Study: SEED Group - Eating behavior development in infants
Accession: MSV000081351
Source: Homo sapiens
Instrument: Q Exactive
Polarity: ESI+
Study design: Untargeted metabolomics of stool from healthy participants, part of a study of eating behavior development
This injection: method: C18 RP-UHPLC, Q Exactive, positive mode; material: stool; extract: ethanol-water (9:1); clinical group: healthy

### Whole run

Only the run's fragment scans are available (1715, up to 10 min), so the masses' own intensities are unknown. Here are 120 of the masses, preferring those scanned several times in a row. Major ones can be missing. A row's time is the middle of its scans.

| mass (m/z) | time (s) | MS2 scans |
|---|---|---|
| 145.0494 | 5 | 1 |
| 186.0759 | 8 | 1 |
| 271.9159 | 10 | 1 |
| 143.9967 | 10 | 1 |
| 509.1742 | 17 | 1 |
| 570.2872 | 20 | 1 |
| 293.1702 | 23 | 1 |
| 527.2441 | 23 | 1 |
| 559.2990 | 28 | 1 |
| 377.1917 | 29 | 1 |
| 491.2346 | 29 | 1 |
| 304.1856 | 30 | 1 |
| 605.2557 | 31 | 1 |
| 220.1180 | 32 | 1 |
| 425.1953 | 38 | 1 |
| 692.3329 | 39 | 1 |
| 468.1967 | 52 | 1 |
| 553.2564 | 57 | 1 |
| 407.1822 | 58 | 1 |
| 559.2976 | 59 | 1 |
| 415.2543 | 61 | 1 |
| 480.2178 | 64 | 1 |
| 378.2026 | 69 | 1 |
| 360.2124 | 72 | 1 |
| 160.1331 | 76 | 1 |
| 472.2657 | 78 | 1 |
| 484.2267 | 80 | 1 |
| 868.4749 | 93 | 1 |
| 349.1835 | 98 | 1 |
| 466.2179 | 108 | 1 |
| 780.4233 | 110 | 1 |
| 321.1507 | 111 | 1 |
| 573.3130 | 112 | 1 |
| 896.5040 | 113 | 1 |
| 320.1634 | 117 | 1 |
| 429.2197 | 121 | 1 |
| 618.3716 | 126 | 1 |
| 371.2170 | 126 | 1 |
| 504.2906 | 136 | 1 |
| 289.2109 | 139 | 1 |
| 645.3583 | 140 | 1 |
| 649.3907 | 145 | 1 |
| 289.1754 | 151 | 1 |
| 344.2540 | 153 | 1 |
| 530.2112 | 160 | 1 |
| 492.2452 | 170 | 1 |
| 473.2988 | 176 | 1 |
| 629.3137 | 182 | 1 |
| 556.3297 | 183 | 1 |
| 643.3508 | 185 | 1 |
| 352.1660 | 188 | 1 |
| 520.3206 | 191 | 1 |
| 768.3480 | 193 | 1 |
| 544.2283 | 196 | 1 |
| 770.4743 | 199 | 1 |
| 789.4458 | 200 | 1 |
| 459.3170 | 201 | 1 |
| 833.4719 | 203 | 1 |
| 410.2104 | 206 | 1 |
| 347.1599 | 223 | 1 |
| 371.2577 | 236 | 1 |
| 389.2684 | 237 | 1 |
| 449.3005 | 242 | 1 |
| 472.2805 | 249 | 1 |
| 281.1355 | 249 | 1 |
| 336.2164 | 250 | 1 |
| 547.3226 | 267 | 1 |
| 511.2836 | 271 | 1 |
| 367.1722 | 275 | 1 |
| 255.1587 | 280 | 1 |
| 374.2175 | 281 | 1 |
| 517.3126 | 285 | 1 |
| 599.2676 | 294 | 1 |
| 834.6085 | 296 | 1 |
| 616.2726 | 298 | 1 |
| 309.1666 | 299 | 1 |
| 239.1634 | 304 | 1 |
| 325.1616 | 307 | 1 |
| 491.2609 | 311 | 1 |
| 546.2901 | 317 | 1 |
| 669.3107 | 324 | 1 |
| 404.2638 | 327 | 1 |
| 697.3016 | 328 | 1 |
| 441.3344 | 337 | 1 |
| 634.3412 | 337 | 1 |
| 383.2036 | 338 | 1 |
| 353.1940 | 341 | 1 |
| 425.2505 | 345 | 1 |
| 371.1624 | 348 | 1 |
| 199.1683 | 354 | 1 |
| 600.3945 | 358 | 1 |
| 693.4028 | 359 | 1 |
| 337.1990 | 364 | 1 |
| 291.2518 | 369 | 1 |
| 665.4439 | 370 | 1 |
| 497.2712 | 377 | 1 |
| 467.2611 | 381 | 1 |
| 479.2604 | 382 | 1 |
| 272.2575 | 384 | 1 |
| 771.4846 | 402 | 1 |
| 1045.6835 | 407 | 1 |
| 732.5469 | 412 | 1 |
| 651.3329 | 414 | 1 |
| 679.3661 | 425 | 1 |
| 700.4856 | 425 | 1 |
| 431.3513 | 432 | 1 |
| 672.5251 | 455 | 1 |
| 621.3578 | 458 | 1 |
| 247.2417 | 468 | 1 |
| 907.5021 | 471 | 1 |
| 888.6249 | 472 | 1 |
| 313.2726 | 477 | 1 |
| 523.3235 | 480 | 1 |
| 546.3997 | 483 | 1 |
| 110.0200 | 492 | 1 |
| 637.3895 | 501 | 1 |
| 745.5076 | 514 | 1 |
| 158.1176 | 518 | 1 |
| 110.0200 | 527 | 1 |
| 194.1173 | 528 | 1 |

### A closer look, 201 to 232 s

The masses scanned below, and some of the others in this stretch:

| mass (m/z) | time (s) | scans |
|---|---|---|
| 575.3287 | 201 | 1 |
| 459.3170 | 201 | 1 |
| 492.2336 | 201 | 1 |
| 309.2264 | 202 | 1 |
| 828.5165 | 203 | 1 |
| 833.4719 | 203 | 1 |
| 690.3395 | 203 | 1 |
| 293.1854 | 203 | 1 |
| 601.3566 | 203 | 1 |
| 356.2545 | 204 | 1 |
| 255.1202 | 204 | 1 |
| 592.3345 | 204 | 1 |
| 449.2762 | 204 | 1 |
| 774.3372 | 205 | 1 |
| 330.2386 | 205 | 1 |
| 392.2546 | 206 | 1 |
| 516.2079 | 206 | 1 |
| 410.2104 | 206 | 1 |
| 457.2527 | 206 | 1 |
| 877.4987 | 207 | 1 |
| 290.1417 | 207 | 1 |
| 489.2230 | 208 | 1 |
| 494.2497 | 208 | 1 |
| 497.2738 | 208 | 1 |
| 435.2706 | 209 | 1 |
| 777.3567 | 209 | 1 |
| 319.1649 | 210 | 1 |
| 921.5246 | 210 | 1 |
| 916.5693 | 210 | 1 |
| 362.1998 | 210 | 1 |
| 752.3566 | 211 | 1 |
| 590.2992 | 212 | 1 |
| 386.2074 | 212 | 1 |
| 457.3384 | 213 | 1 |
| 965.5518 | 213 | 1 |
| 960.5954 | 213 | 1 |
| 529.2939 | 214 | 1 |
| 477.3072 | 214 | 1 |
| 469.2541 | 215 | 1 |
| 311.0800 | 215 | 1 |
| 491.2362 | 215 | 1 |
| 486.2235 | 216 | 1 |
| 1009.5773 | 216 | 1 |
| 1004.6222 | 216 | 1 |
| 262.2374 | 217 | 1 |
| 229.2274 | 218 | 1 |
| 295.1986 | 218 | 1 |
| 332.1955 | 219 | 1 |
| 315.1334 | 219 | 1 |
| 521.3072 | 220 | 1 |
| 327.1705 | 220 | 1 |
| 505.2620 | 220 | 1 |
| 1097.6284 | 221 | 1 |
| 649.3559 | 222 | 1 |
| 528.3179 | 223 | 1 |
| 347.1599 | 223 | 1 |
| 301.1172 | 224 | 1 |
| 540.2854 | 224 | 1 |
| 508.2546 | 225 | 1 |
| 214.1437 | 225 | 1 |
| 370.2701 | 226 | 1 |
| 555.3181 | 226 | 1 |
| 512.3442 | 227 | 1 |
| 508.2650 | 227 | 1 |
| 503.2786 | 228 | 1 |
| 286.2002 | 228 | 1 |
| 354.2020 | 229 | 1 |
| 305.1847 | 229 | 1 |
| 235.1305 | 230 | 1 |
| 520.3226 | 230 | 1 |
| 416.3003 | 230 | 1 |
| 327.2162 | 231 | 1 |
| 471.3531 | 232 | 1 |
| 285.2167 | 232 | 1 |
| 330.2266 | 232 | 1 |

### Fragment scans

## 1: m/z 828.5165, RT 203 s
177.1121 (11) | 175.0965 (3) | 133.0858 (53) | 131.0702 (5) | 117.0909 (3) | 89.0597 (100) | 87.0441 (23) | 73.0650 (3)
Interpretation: Likely OCCOCCOCCOCCOCCOCCOCCOCCOCCOCCOCCOCCOCCOCCOCCOCCOCCOCCO (C36H74O19, [M+NH4]+).
Peak formulas, by exact mass: 87.0441: C4H7O2+; 89.0597: C4H9O2+ from *CCOCCO; 131.0702: C6H11O3+; 133.0858: C6H13O3+ from *CCOCCOCCO; 177.1121: C8H17O4+ from *CCOCCOCCOCCO
Ranked candidates for C36H74O19 [M+NH4]+: 70% OCCOCCOCCOCCOCCOCCOCCOCCOCCOCCOCCOCCOCCOCCOCCOCCOCCOCCO; 30% other

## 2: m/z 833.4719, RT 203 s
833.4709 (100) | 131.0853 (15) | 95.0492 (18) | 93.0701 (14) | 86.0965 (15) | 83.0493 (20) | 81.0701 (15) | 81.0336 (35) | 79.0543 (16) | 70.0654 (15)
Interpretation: Appears at about the same time as scan 1, and the two masses fit one molecule, C36H74O19, as [M+NH4]+ there and [M+Na]+ here. From this scan alone: Fragments with one fitting formula: 131.0853 C10H11+, 95.0492 C6H7O+, 93.0701 C7H9+, 86.0965 C5H12N+, 83.0493 C5H7O+, 81.0701 C6H9+, 81.0336 C5H5O+, 79.0543 C6H7+, 70.0654 C4H8N+. Often a marker: 86.0965 (leucine or isoleucine immonium), 70.0654 (proline immonium); isomers are possible.

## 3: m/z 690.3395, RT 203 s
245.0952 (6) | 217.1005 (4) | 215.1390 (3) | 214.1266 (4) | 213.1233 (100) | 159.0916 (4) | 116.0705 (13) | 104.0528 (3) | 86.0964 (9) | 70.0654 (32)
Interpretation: Composition C30H52N5O11S+; not identified further.
Peak formulas, by exact mass: 70.0654: C4H8N+; 86.0964: C5H12N+; 116.0705: C5H10NO2+; 213.1233: C10H17N2O3+

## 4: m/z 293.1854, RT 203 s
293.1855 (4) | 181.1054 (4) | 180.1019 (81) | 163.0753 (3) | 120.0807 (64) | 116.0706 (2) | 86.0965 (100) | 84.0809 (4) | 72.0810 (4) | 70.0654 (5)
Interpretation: Tentatively COC(=O)C(Cc1ccccc1)NC(=O)C(N)CC(C)C or a related isomer (C16H24N2O3, [M+H]+).
Peak formulas, by exact mass: 70.0654: C4H8N+; 72.0810: C4H10N+; 86.0965: C5H12N+; 120.0807: C8H10N+; 180.1019: C10H14NO2+; 293.1855: C16H25N2O3+ precursor

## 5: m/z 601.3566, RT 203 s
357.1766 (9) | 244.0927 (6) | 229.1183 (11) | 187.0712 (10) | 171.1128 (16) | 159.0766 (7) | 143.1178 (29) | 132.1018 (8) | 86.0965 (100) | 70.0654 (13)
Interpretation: Likely formula C27H48N6O9 ([M+H]+, ion C27H49N6O9+).
Peak formulas, by exact mass: 70.0654: C4H8N+; 86.0965: C5H12N+; 132.1018: C6H14NO2+; 143.1178: C7H15N2O+; 159.0766: C6H11N2O3+; 171.1128: C8H15N2O2+; 187.0712: C7H11N2O4+; 229.1183: C10H17N2O4+; 244.0927: C9H14N3O5+; 357.1766: C15H25N4O6+

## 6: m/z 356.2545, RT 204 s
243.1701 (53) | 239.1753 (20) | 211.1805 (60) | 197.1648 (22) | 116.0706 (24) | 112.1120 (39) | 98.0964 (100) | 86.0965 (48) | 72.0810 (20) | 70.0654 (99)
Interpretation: Likely formula C18H33N3O4 ([M+H]+, ion C18H34N3O4+). A better scan would help confirm this.
Peak formulas, by exact mass: 70.0654: C4H8N+; 72.0810: C4H10N+; 86.0965: C5H12N+; 98.0964: C6H12N+; 112.1120: C7H14N+; 116.0706: C5H10NO2+; 197.1648: C11H21N2O+; 211.1805: C12H23N2O+; 239.1753: C13H23N2O2+; 243.1701: C12H23N2O3+

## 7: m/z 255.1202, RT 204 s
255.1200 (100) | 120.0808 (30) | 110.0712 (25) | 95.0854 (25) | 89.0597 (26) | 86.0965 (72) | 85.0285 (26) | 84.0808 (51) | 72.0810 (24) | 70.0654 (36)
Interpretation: Fragments with one fitting formula: 120.0808 C8H10N+, 110.0712 C5H8N3+, 95.0854 C7H11+, 89.0597 C4H9O2+, 86.0965 C5H12N+, 85.0285 C4H5O2+, 84.0808 C5H10N+, 72.0810 C4H10N+, 70.0654 C4H8N+. Often a marker: 120.0808 (phenylalanine immonium), 110.0712 (histidine immonium), 89.0597 (polyethylene glycol unit); isomers are possible. Formula candidates: C9H15N6O3+, score 0.17.

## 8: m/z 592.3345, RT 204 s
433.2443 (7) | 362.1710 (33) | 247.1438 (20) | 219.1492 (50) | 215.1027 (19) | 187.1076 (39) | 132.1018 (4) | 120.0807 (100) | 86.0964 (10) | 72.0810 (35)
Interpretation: Likely formula C29H45N5O8 ([M+H]+, ion C29H46N5O8+).
Peak formulas, by exact mass: 72.0810: C4H10N+; 86.0964: C5H12N+; 120.0807: C8H10N+; 132.1018: C6H14NO2+; 187.1076: C8H15N2O3+; 215.1027: C9H15N2O4+; 219.1492: C13H19N2O+; 247.1438: C14H19N2O2+; 362.1710: C18H24N3O5+; 433.2443: C22H33N4O5+
Ranked candidates for C29H45N5O8 [M+H]+: 5% CCC(C)C(NC(=O)C(NC(=O)C(Cc1ccccc1)NC(=O)C(NC(=O)C(N)CC(=O)O)C(C)C)C(C)C)C(=O)O (in silico); 5% CC(C)CC(NC(=O)C(NC(=O)C(Cc1ccccc1)NC(=O)C(NC(=O)C(N)CC(=O)O)C(C)C)C(C)C)C(=O)O (in silico); 90% other

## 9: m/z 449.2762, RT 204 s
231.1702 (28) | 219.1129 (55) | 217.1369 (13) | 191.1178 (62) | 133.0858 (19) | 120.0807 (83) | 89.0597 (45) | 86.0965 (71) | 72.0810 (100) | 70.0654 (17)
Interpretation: Likely formula C23H36N4O5 ([M+H]+, ion C23H37N4O5+).
Peak formulas, by exact mass: 70.0654: C4H8N+; 72.0810: C4H10N+; 86.0965: C5H12N+; 120.0807: C8H10N+; 191.1178: C11H15N2O+; 219.1129: C12H15N2O2+; 231.1702: C11H23N2O3+

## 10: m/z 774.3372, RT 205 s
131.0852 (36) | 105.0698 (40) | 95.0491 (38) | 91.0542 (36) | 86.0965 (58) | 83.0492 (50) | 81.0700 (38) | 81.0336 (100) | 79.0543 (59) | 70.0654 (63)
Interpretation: Fragments with one fitting formula: 131.0852 C10H11+, 105.0698 C8H9+, 95.0491 C6H7O+, 91.0542 C7H7+, 86.0965 C5H12N+, 83.0492 C5H7O+, 81.0700 C6H9+, 81.0336 C5H5O+, 79.0543 C6H7+, 70.0654 C4H8N+. Often a marker: 91.0542 (benzyl or tropylium), 86.0965 (leucine or isoleucine immonium), 70.0654 (proline immonium); isomers are possible.

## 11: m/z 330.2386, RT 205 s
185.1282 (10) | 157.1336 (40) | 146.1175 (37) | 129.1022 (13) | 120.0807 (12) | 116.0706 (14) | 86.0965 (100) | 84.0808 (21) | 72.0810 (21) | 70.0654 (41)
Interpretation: Likely formula C16H31N3O4 ([M+H]+, ion C16H32N3O4+).
Peak formulas, by exact mass: 70.0654: C4H8N+; 72.0810: C4H10N+; 84.0808: C5H10N+; 86.0965: C5H12N+; 116.0706: C5H10NO2+; 120.0807: C8H10N+; 129.1022: C6H13N2O+; 146.1175: C7H16NO2+; 157.1336: C8H17N2O+; 185.1282: C9H17N2O2+

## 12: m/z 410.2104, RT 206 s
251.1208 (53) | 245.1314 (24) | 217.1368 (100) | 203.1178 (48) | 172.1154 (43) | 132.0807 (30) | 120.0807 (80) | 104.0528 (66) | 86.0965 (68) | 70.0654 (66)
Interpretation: Tentatively Met-Leu-Phe acetate salt, CSCCC(N)C(=O)NC(CC(C)C)C(=O)NC(Cc1ccccc1)C(=O)O or a related isomer (C20H31N3O4S, [M+H]+). Likely class: Polypeptides.
Peak formulas, by exact mass: 70.0654: C4H8N+; 86.0965: C5H12N+; 104.0528: C4H10NS+; 120.0807: C8H10N+; 132.0807: C9H10N+; 172.1154: C9H18NS+; 203.1178: C12H15N2O+; 217.1368: C10H21N2OS+; 251.1208: C13H19N2OS+

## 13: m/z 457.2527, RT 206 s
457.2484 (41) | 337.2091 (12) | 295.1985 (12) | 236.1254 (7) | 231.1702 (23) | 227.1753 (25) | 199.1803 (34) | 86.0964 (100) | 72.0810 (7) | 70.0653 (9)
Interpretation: Fragments with one fitting formula: 86.0964 C5H12N+, 72.0810 C4H10N+, 70.0653 C4H8N+. Often a marker: 86.0964 (leucine or isoleucine immonium); isomers are possible. Formula candidates: C22H37N2O8+, score 0.11.

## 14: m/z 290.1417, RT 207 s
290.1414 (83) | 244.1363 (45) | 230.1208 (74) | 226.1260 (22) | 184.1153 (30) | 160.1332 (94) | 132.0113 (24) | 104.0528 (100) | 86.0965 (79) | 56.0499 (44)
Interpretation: Likely formula C13H23NO4S ([M+H]+, ion C13H24NO4S+). A better scan would help confirm this.
Peak formulas, by exact mass: 56.0499: C3H6N+; 86.0965: C5H12N+; 104.0528: C4H10NS+; 132.0113: C4H6NO2S+; 160.1332: C8H18NO2+; 184.1153: C10H18NS+; 226.1260: C12H20NOS+ (loss of CH2O2 + H2O); 230.1208: C11H20NO2S+ (loss of C2H4O2); 244.1363: C12H22NO2S+ (loss of CH2O2); 290.1414: C13H24NO4S+ precursor

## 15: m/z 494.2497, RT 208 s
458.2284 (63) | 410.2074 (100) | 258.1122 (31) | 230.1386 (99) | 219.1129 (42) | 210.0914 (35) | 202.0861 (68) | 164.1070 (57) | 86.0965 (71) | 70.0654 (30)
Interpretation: Likely formula C24H35N3O8 ([M+H]+, ion C24H36N3O8+). Likely class: Carboxylic acids and derivatives.
Peak formulas, by exact mass: 70.0654: C4H8N+; 86.0965: C5H12N+; 164.1070: C10H14NO+; 202.0861: C12H12NO2+; 210.0914: C14H12NO+; 219.1129: C12H15N2O2+; 230.1386: C11H20NO4+; 258.1122: C15H16NO3+; 410.2074: C23H28N3O4+; 458.2284: C24H32N3O6+ (loss of 2 H2O)
Ranked candidates for C24H35N3O8 [M+H]+: 9% COC(=O)C(Cc1c[nH]c2ccccc12)NC(=O)C(CC(C)C)NCC(=O)C(O)C(O)C(O)CO (in silico); 3% CCC(C)C(NCC(=O)C(O)C(O)C(O)CO)C(=O)NC(Cc1c[nH]c2ccccc12)C(=O)OC (in silico); 88% other

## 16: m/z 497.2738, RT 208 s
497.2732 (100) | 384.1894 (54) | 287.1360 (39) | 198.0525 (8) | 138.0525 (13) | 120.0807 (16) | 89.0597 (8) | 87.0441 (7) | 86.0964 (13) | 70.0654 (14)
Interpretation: Likely formula C25H38N4O5 ([M+Na]+, ion C25H38N4NaO5+).
Peak formulas, by exact mass: 70.0654: C4H8N+; 86.0964: C5H12N+; 87.0441: C4H7O2+; 120.0807: C8H10N+; 138.0525: C5H9NNaO2+; 198.0525: C10H9NNaO2+; 384.1894: C19H27N3NaO4+; 497.2732: C25H38N4NaO5+ precursor
Ranked candidates for C25H38N4O5 [M+Na]+: 7% CCC(C)C(NC(=O)C1CCCN1C(=O)C(Cc1ccccc1)NC(=O)C(N)C(C)C)C(=O)O (in silico); 6% CC(C)CC(NC(=O)C1CCCN1C(=O)C(Cc1ccccc1)NC(=O)C(N)C(C)C)C(=O)O (in silico); 87% other

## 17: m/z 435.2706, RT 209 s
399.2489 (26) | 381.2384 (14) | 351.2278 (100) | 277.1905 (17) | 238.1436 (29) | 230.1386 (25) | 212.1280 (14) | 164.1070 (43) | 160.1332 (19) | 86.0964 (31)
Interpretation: Mass differences fit 2 H2O to 399.2489, 3 H2O to 381.2384. Fragments with one fitting formula: 164.1070 C10H14NO+, 160.1332 C8H18NO2+, 86.0964 C5H12N+. Often a marker: 86.0964 (leucine or isoleucine immonium); isomers are possible. Formula candidates: C20H39N2O8+, score 0.44.

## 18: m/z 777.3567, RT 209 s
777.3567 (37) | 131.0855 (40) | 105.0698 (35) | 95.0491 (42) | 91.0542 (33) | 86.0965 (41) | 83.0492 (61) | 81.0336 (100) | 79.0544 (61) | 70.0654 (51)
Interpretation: Fragments with one fitting formula: 131.0855 C10H11+, 105.0698 C8H9+, 95.0491 C6H7O+, 91.0542 C7H7+, 86.0965 C5H12N+, 83.0492 C5H7O+, 81.0336 C5H5O+, 79.0544 C6H7+, 70.0654 C4H8N+. Often a marker: 91.0542 (benzyl or tropylium), 86.0965 (leucine or isoleucine immonium), 70.0654 (proline immonium); isomers are possible.

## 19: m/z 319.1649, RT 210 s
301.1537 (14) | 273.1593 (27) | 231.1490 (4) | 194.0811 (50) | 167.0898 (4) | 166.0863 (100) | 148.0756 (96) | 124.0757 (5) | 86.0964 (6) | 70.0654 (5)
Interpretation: Likely formula C17H22N2O4 ([M+H]+, ion C17H23N2O4+).
Peak formulas, by exact mass: 70.0654: C4H8N+; 86.0964: C5H12N+; 124.0757: C7H10NO+; 148.0756: C9H10NO+; 166.0863: C9H12NO2+; 194.0811: C10H12NO3+; 231.1490: C14H19N2O+ (loss of C3H4O3); 273.1593: C16H21N2O2+ (loss of CH2O2); 301.1537: C17H21N2O3+ (loss of H2O)

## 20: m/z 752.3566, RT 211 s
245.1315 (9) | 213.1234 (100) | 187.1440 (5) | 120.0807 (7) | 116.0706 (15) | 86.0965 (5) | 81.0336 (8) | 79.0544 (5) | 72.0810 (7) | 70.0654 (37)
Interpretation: Fragments with one fitting formula: 120.0807 C8H10N+, 116.0706 C5H10NO2+, 81.0336 C5H5O+, 79.0544 C6H7+, 72.0810 C4H10N+, 70.0654 C4H8N+. Often a marker: 70.0654 (proline immonium); isomers are possible.

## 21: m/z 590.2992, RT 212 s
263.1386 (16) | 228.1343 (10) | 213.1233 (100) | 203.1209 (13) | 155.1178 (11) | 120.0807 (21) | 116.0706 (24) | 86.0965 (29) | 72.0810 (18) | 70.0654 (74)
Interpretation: Likely formula C29H43N5O6S ([M+H]+, ion C29H44N5O6S+). Likely class: Polypeptides.
Peak formulas, by exact mass: 70.0654: C4H8N+; 72.0810: C4H10N+; 86.0965: C5H12N+; 116.0706: C5H10NO2+; 120.0807: C8H10N+; 155.1178: C8H15N2O+; 203.1209: C9H19N2OS+; 213.1233: C10H17N2O3+; 228.1343: C10H18N3O3+; 263.1386: C14H19N2O3+
Ranked candidates for C29H43N5O6S [M+H]+: 15% CSCCC(NC(=O)C(N)C(C)C)C(=O)NC(Cc1ccccc1)C(=O)N1CCCC1C(=O)N1CCCC1C(=O)O (in silico); 85% other

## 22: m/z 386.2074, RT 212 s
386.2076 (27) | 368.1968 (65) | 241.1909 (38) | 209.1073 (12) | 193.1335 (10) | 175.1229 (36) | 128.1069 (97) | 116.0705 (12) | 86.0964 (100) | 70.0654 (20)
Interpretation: Likely formula C21H27N3O4 ([M+H]+, ion C21H28N3O4+).
Peak formulas, by exact mass: 70.0654: C4H8N+; 86.0964: C5H12N+; 116.0705: C5H10NO2+; 128.1069: C7H14NO+; 175.1229: C11H15N2+; 193.1335: C11H17N2O+; 209.1073: C14H13N2+; 368.1968: C21H26N3O3+ (loss of H2O); 386.2076: C21H28N3O4+ precursor

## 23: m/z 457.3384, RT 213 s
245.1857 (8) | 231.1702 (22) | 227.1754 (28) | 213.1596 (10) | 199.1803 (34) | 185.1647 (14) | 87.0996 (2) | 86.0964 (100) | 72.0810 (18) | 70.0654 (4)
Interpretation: Composition C23H45N4O5+; not identified further.
Peak formulas, by exact mass: 70.0654: C4H8N+; 72.0810: C4H10N+; 86.0964: C5H12N+; 185.1647: C10H21N2O+; 199.1803: C11H23N2O+; 213.1596: C11H21N2O2+; 227.1754: C12H23N2O2+; 231.1702: C11H23N2O3+; 245.1857: C12H25N2O3+

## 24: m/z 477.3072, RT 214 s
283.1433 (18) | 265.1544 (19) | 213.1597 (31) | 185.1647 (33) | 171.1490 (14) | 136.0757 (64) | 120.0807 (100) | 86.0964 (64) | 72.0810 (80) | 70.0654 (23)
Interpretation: Likely formula C25H40N4O5 ([M+H]+, ion C25H41N4O5+).
Peak formulas, by exact mass: 70.0654: C4H8N+; 72.0810: C4H10N+; 86.0964: C5H12N+; 120.0807: C8H10N+; 136.0757: C8H10NO+; 171.1490: C9H19N2O+; 185.1647: C10H21N2O+; 213.1597: C11H21N2O2+; 265.1544: C14H21N2O3+

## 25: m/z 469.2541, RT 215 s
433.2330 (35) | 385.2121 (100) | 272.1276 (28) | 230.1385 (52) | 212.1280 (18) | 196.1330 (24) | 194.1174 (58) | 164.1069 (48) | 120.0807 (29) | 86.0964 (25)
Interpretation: Mass differences fit 2 H2O to 433.2330. Fragments with one fitting formula: 164.1069 C10H14NO+, 120.0807 C8H10N+, 86.0964 C5H12N+. Often a marker: 120.0807 (phenylalanine immonium), 86.0964 (leucine or isoleucine immonium); isomers are possible.

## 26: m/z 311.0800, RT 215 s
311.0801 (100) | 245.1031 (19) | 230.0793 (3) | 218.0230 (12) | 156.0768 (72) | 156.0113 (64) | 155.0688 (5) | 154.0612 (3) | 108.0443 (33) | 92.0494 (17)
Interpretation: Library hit: Sulfadimethoxine; C12H14N4O4S; [M+H]+; COc1cc(NS(=O)(=O)c2ccc(N)cc2)nc(OC)n1. The spectrum does not separate it from Sulfadoxine (COc1ncnc(NS(=O)(=O)c2ccc(N)cc2)c1OC).
Peak formulas, by exact mass: 92.0494: C6H6N+; 108.0443: C6H6NO+; 154.0612: C6H8N3O2+; 156.0113: C6H6NO2S+; 156.0768: C6H10N3O2+; 218.0230: C6H8N3O4S+ (loss of C6H7N); 245.1031: C12H13N4O2+ (loss of H2O2S); 311.0801: C12H15N4O4S+ precursor

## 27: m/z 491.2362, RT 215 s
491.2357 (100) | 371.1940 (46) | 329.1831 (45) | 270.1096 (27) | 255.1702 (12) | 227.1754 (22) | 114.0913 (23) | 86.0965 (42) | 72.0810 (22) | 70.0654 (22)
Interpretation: Mass differences fit C6H10O5 to 329.1831. Fragments with one fitting formula: 114.0913 C6H12NO+, 86.0965 C5H12N+, 72.0810 C4H10N+, 70.0654 C4H8N+. Often a marker: 86.0965 (leucine or isoleucine immonium), 70.0654 (proline immonium); isomers are possible. Formula candidates: C23H36N2NaO8+, score 0.14.

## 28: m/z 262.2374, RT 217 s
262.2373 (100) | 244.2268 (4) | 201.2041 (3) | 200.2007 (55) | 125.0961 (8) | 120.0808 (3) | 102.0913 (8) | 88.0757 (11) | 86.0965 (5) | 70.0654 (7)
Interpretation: Composition C14H32NO3+; not identified further.
Peak formulas, by exact mass: 70.0654: C4H8N+; 86.0965: C5H12N+; 88.0757: C4H10NO+; 102.0913: C5H12NO+; 125.0961: C8H13O+; 200.2007: C12H26NO+ (loss of C2H6O2); 244.2268: C14H30NO2+ (loss of H2O); 262.2373: C14H32NO3+ precursor

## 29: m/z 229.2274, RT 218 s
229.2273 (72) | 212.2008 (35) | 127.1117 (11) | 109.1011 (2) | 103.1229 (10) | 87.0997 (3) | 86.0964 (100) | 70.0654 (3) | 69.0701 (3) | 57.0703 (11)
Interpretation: Level 2: C13H28N2O | [M+H]+ | CCCCCCCC(=O)NCCCCCN.
Peak formulas, by exact mass: 57.0703: C4H9+ from *CCCC; 69.0701: C5H9+; 86.0964: C5H12N+ from *CCCCCN; 103.1229: C5H15N2+ from *NCCCCCN; 109.1011: C8H13+; 127.1117: C8H15O+ from *C(=O)CCCCCCC; 212.2008: C13H26NO+ (loss of NH3); 229.2273: C13H29N2O+ precursor

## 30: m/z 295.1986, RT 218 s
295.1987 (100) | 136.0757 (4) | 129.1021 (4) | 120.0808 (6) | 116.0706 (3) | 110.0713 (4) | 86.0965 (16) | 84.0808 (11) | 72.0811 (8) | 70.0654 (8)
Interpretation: Fragments with one fitting formula: 129.1021 C6H13N2O+, 116.0706 C5H10NO2+, 86.0965 C5H12N+, 84.0808 C5H10N+, 72.0811 C4H10N+, 70.0654 C4H8N+. Often a marker: 86.0965 (leucine or isoleucine immonium), 84.0808 (lysine or pipecolate immonium), 70.0654 (proline immonium); isomers are possible.

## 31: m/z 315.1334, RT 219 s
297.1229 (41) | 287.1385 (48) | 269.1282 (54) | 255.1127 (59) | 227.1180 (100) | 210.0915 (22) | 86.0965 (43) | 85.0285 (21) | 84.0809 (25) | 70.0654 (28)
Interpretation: Likely formula C17H18N2O4 ([M+H]+, ion C17H19N2O4+).
Peak formulas, by exact mass: 70.0654: C4H8N+; 84.0809: C5H10N+; 85.0285: C4H5O2+; 86.0965: C5H12N+; 210.0915: C14H12NO+; 227.1180: C14H15N2O+ (loss of C3H4O3); 255.1127: C15H15N2O2+ (loss of C2H4O2); 269.1282: C16H17N2O2+ (loss of CH2O2); 287.1385: C16H19N2O3+ (loss of CO); 297.1229: C17H17N2O3+ (loss of H2O)
Ranked candidates for C17H18N2O4 [M+H]+: 18% C=CC1=C(C)C(=O)NC1=Cc1[nH]c(C=O)c(CCC(=O)O)c1C; 9% C=CC1=C(C)C(=Cc2[nH]c(C=O)c(CCC(=O)O)c2C)NC1=O; 73% other

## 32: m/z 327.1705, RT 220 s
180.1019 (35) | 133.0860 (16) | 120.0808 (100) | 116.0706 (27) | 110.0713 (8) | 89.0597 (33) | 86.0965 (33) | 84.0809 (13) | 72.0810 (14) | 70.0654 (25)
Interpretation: Ion formula probably C19H23N2O3+.
Peak formulas, by exact mass: 70.0654: C4H8N+; 72.0810: C4H10N+; 84.0809: C5H10N+; 86.0965: C5H12N+; 116.0706: C5H10NO2+; 120.0808: C8H10N+; 180.1019: C10H14NO2+
Ranked candidates for C19H22N2O3 [M+H]+: 21% COC(=O)C(Cc1ccccc1)NC(=O)C(N)Cc1ccccc1; 79% other

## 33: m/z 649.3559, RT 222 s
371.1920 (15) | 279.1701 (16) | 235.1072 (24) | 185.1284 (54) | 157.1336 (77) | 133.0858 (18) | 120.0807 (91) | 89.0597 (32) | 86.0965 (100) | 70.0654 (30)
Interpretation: Likely formula C31H48N6O9 ([M+H]+, ion C31H49N6O9+). Likely class: Polypeptides.
Peak formulas, by exact mass: 70.0654: C4H8N+; 86.0965: C5H12N+; 120.0807: C8H10N+; 157.1336: C8H17N2O+; 185.1284: C9H17N2O2+; 235.1072: C12H15N2O3+; 279.1701: C15H23N2O3+; 371.1920: C16H27N4O6+

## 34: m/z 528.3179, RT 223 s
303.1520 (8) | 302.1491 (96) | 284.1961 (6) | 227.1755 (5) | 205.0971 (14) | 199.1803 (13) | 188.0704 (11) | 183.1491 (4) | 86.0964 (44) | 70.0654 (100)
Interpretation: Likely formula C28H41N5O5 ([M+H]+, ion C28H42N5O5+).
Peak formulas, by exact mass: 70.0654: C4H8N+; 86.0964: C5H12N+; 183.1491: C10H19N2O+; 188.0704: C11H10NO2+; 199.1803: C11H23N2O+; 205.0971: C11H13N2O2+; 227.1755: C12H23N2O2+; 284.1961: C14H26N3O3+; 302.1491: C16H20N3O3+
Ranked candidates for C28H41N5O5 [M+H]+: 7% CCC(C)C(NC(=O)C(N)CC(C)C)C(=O)N1CCCC1C(=O)NC(Cc1c[nH]c2ccccc12)C(=O)O (in silico); 4% CCC(C)C(N)C(=O)NC(C(=O)N1CCCC1C(=O)NC(Cc1c[nH]c2ccccc12)C(=O)O)C(C)CC (in silico); 89% other

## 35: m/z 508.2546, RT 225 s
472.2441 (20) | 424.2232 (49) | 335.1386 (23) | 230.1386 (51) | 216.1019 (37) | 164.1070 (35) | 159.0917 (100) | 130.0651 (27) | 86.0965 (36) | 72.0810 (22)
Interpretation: Ion formula probably C27H34N5O5+.
Peak formulas, by exact mass: 72.0810: C4H10N+; 86.0965: C5H12N+; 130.0651: C9H8N+; 159.0917: C10H11N2+; 164.1070: C10H14NO+; 216.1019: C13H14NO2+; 230.1386: C11H20NO4+; 335.1386: C20H19N2O3+; 424.2232: C24H30N3O4+ (loss of C3H4N2O)

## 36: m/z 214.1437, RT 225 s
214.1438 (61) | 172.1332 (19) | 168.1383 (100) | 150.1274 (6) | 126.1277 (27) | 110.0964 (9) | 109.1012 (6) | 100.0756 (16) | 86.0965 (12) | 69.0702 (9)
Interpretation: Likely formula C11H19NO3 ([M+H]+, ion C11H20NO3+).
Peak formulas, by exact mass: 69.0702: C5H9+; 86.0965: C5H12N+; 100.0756: C5H10NO+; 109.1012: C8H13+; 110.0964: C7H12N+; 126.1277: C8H16N+ (loss of C3H4O3); 150.1274: C10H16N+ (loss of CH2O2 + H2O); 168.1383: C10H18NO+ (loss of CH2O2); 172.1332: C9H18NO2+ (loss of C2H2O); 214.1438: C11H20NO3+ precursor
Ranked candidates for C11H19NO3 [M+H]+: 30% 4-methyl-2-[[(Z)-4-oxopent-2-en-2-yl]amino]pentanoic acid, CC(=O)C=C(C)NC(CC(C)C)C(=O)O; 3% CCC(C)C(NC(C)=CC(C)=O)C(=O)O (in silico); 67% other

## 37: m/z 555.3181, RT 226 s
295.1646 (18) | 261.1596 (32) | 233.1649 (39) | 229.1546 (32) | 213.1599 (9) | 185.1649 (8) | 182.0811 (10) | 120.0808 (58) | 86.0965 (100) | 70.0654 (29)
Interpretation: Composition C30H43N4O6+; not identified further.
Peak formulas, by exact mass: 70.0654: C4H8N+; 86.0965: C5H12N+; 120.0808: C8H10N+; 182.0811: C9H12NO3+; 185.1649: C10H21N2O+; 213.1599: C11H21N2O2+; 229.1546: C11H21N2O3+; 233.1649: C14H21N2O+; 261.1596: C15H21N2O2+; 295.1646: C15H23N2O4+

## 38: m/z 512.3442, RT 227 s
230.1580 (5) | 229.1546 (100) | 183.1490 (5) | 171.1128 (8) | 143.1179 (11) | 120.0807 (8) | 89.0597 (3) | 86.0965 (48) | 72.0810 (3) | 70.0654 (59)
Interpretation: Composition C25H46N5O6+; not identified further.
Peak formulas, by exact mass: 70.0654: C4H8N+; 86.0965: C5H12N+; 120.0807: C8H10N+; 143.1179: C7H15N2O+; 171.1128: C8H15N2O2+; 183.1490: C10H19N2O+; 229.1546: C11H21N2O3+

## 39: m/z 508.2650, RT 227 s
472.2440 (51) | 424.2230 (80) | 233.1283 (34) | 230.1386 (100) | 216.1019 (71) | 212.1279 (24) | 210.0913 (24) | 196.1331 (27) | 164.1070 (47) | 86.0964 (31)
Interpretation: Likely formula C25H37N3O8 ([M+H]+, ion C25H38N3O8+).
Peak formulas, by exact mass: 86.0964: C5H12N+; 164.1070: C10H14NO+; 196.1331: C11H18NO2+; 210.0913: C14H12NO+; 212.1279: C11H18NO3+; 216.1019: C13H14NO2+; 230.1386: C11H20NO4+; 233.1283: C13H17N2O2+; 424.2230: C24H30N3O4+; 472.2440: C25H34N3O6+ (loss of 2 H2O)

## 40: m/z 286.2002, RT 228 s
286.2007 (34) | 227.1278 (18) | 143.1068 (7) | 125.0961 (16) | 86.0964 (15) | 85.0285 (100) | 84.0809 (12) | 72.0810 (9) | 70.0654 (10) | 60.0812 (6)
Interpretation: acylcarnitine; CAR 8:1; C15H27NO4; [M+H]+.
Peak formulas, by exact mass: 60.0812: C3H10N+; 70.0654: C4H8N+; 72.0810: C4H10N+; 84.0809: C5H10N+; 85.0285: C4H5O2+; 86.0964: C5H12N+; 125.0961: C8H13O+; 143.1068: C8H15O2+; 227.1278: C12H19O4+ (loss of C3H9N); 286.2007: C15H28NO4+ precursor

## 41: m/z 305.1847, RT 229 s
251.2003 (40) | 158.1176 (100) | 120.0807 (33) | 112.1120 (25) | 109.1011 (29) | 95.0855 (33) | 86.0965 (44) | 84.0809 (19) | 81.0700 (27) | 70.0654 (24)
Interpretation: Ion formula probably C17H25N2O3+. This ion alone may not settle the call.
Peak formulas, by exact mass: 70.0654: C4H8N+; 81.0700: C6H9+; 84.0809: C5H10N+; 86.0965: C5H12N+; 95.0855: C7H11+; 109.1011: C8H13+; 112.1120: C7H14N+; 120.0807: C8H10N+; 158.1176: C8H16NO2+

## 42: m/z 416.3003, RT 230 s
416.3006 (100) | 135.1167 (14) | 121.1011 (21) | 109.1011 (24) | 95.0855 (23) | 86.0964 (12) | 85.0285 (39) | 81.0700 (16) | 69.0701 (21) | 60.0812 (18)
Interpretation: Level 3: CAR 15:1;O2 | C22H41NO6 | [M+H]+.
Peak formulas, by exact mass: 60.0812: C3H10N+; 69.0701: C5H9+; 81.0700: C6H9+; 85.0285: C4H5O2+; 86.0964: C5H12N+; 95.0855: C7H11+; 109.1011: C8H13+; 121.1011: C9H13+; 135.1167: C10H15+; 416.3006: C22H42NO6+ precursor

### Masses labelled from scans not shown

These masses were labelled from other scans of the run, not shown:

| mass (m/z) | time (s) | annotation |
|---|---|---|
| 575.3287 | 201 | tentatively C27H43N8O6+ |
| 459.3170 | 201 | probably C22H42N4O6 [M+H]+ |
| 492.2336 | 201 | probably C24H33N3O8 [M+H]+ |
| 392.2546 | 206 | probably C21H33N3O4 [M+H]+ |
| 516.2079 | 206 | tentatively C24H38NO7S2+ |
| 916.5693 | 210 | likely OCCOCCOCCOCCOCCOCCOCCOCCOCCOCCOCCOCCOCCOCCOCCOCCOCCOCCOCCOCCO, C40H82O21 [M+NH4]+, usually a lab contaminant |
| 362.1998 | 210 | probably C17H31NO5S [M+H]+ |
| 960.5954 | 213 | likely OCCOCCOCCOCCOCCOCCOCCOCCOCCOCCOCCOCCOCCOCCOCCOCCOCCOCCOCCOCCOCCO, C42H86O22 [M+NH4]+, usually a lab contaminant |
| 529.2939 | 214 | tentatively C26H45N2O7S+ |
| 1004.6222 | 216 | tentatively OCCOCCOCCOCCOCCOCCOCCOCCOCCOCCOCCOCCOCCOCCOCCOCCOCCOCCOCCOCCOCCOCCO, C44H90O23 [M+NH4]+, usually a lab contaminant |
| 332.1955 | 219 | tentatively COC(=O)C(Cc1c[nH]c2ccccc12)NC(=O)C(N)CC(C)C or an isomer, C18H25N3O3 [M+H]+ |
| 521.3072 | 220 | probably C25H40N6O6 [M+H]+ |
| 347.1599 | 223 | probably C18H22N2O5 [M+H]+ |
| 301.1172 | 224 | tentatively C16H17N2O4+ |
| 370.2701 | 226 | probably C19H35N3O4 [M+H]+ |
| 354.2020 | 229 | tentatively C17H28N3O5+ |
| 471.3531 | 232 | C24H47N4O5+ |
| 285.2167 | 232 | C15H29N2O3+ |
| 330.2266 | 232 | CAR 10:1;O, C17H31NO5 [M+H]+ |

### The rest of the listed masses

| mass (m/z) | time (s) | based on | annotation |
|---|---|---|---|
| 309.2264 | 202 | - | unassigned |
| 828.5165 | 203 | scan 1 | likely OCCOCCOCCOCCOCCOCCOCCOCCOCCOCCOCCOCCOCCOCCOCCOCCOCCOCCO, C36H74O19 [M+NH4]+, usually a lab contaminant |
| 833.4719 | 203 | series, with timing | probably [M+Na]+ of the molecule that gives 828.5165 (C36H74O19), usually a lab contaminant |
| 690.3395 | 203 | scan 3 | C30H52N5O11S+ |
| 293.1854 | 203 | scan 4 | tentatively COC(=O)C(Cc1ccccc1)NC(=O)C(N)CC(C)C or an isomer, C16H24N2O3 [M+H]+ |
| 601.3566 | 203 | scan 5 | probably C27H48N6O9 [M+H]+ |
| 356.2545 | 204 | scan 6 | probably C18H33N3O4 [M+H]+ |
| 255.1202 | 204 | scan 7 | unassigned |
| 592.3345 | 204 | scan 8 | probably C29H45N5O8 [M+H]+ |
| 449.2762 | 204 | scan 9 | probably C23H36N4O5 [M+H]+ |
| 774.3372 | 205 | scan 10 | unassigned |
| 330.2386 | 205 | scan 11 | probably C16H31N3O4 [M+H]+ |
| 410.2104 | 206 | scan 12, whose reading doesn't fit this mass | unassigned |
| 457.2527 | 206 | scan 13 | unassigned |
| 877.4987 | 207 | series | likely an ethoxylated polymer, one of a series 44.026 Da apart in neutral mass |
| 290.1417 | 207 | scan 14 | probably C13H23NO4S [M+H]+ |
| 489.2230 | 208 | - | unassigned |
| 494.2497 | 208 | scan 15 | probably C24H35N3O8 [M+H]+ |
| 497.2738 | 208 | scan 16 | probably C25H38N4O5 [M+Na]+ |
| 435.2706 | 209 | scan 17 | unassigned |
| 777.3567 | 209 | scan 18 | unassigned |
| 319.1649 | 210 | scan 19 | probably C17H22N2O4 [M+H]+ |
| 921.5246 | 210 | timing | probably [M+Na]+ of the molecule that gives 916.5693 (C40H82O21), usually a lab contaminant |
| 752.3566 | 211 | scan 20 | unassigned |
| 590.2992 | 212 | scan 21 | probably C29H43N5O6S [M+H]+ |
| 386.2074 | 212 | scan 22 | probably C21H27N3O4 [M+H]+ |
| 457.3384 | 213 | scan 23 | C23H45N4O5+ |
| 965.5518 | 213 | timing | probably [M+Na]+ of the molecule that gives 960.5954 (C42H86O22), usually a lab contaminant |
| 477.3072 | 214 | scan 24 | probably C25H40N4O5 [M+H]+ |
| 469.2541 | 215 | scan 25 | unassigned |
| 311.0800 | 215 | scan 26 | putatively Sulfadimethoxine or an isomer, C12H14N4O4S [M+H]+, often an added standard |
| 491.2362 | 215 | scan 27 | unassigned |
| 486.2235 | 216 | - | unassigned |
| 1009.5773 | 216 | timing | probably [M+Na]+ of the molecule that gives 1004.6222 (C44H90O23), usually a lab contaminant |
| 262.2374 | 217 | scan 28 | C14H32NO3+ |
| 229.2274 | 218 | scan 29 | putatively CCCCCCCC(=O)NCCCCCN, C13H28N2O [M+H]+ |
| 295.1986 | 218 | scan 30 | unassigned |
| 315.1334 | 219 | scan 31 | probably C17H18N2O4 [M+H]+ |
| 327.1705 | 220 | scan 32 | tentatively C19H23N2O3+ |
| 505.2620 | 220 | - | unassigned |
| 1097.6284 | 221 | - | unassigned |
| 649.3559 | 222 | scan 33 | probably C31H48N6O9 [M+H]+ |
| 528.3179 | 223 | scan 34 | probably C28H41N5O5 [M+H]+ |
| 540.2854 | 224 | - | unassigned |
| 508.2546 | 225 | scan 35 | tentatively C27H34N5O5+ |
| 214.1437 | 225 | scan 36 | probably C11H19NO3 [M+H]+ |
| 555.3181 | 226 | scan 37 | C30H43N4O6+ |
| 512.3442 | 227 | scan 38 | C25H46N5O6+ |
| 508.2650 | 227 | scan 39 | probably C25H37N3O8 [M+H]+ |
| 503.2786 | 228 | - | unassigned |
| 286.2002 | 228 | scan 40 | CAR 8:1, C15H27NO4 [M+H]+ |
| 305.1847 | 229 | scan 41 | tentatively C17H25N2O3+ |
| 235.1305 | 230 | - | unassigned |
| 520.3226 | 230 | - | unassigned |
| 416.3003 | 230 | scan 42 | CAR 15:1;O2, C22H41NO6 [M+H]+ |
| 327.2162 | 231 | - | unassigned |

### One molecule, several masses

- At 203 s, 2 masses probably come from one molecule, likely OCCOCCOCCOCCOCCOCCOCCOCCOCCOCCOCCOCCOCCOCCOCCOCCOCCOCCO (C36H74O19), usually a lab contaminant: 828.5165 [M+NH4]+ and 833.4719 [M+Na]+.
- At 210 s, 2 masses probably come from one molecule, likely OCCOCCOCCOCCOCCOCCOCCOCCOCCOCCOCCOCCOCCOCCOCCOCCOCCOCCOCCOCCO (C40H82O21), usually a lab contaminant: 916.5693 [M+NH4]+ and 921.5246 [M+Na]+.
- At 213 s, 2 masses probably come from one molecule, likely OCCOCCOCCOCCOCCOCCOCCOCCOCCOCCOCCOCCOCCOCCOCCOCCOCCOCCOCCOCCOCCO (C42H86O22), usually a lab contaminant: 960.5954 [M+NH4]+ and 965.5518 [M+Na]+.
- At 216 s, 2 masses probably come from one molecule, tentatively OCCOCCOCCOCCOCCOCCOCCOCCOCCOCCOCCOCCOCCOCCOCCOCCOCCOCCOCCOCCOCCOCCO (C44H90O23), usually a lab contaminant: 1004.6222 [M+NH4]+ and 1009.5773 [M+Na]+.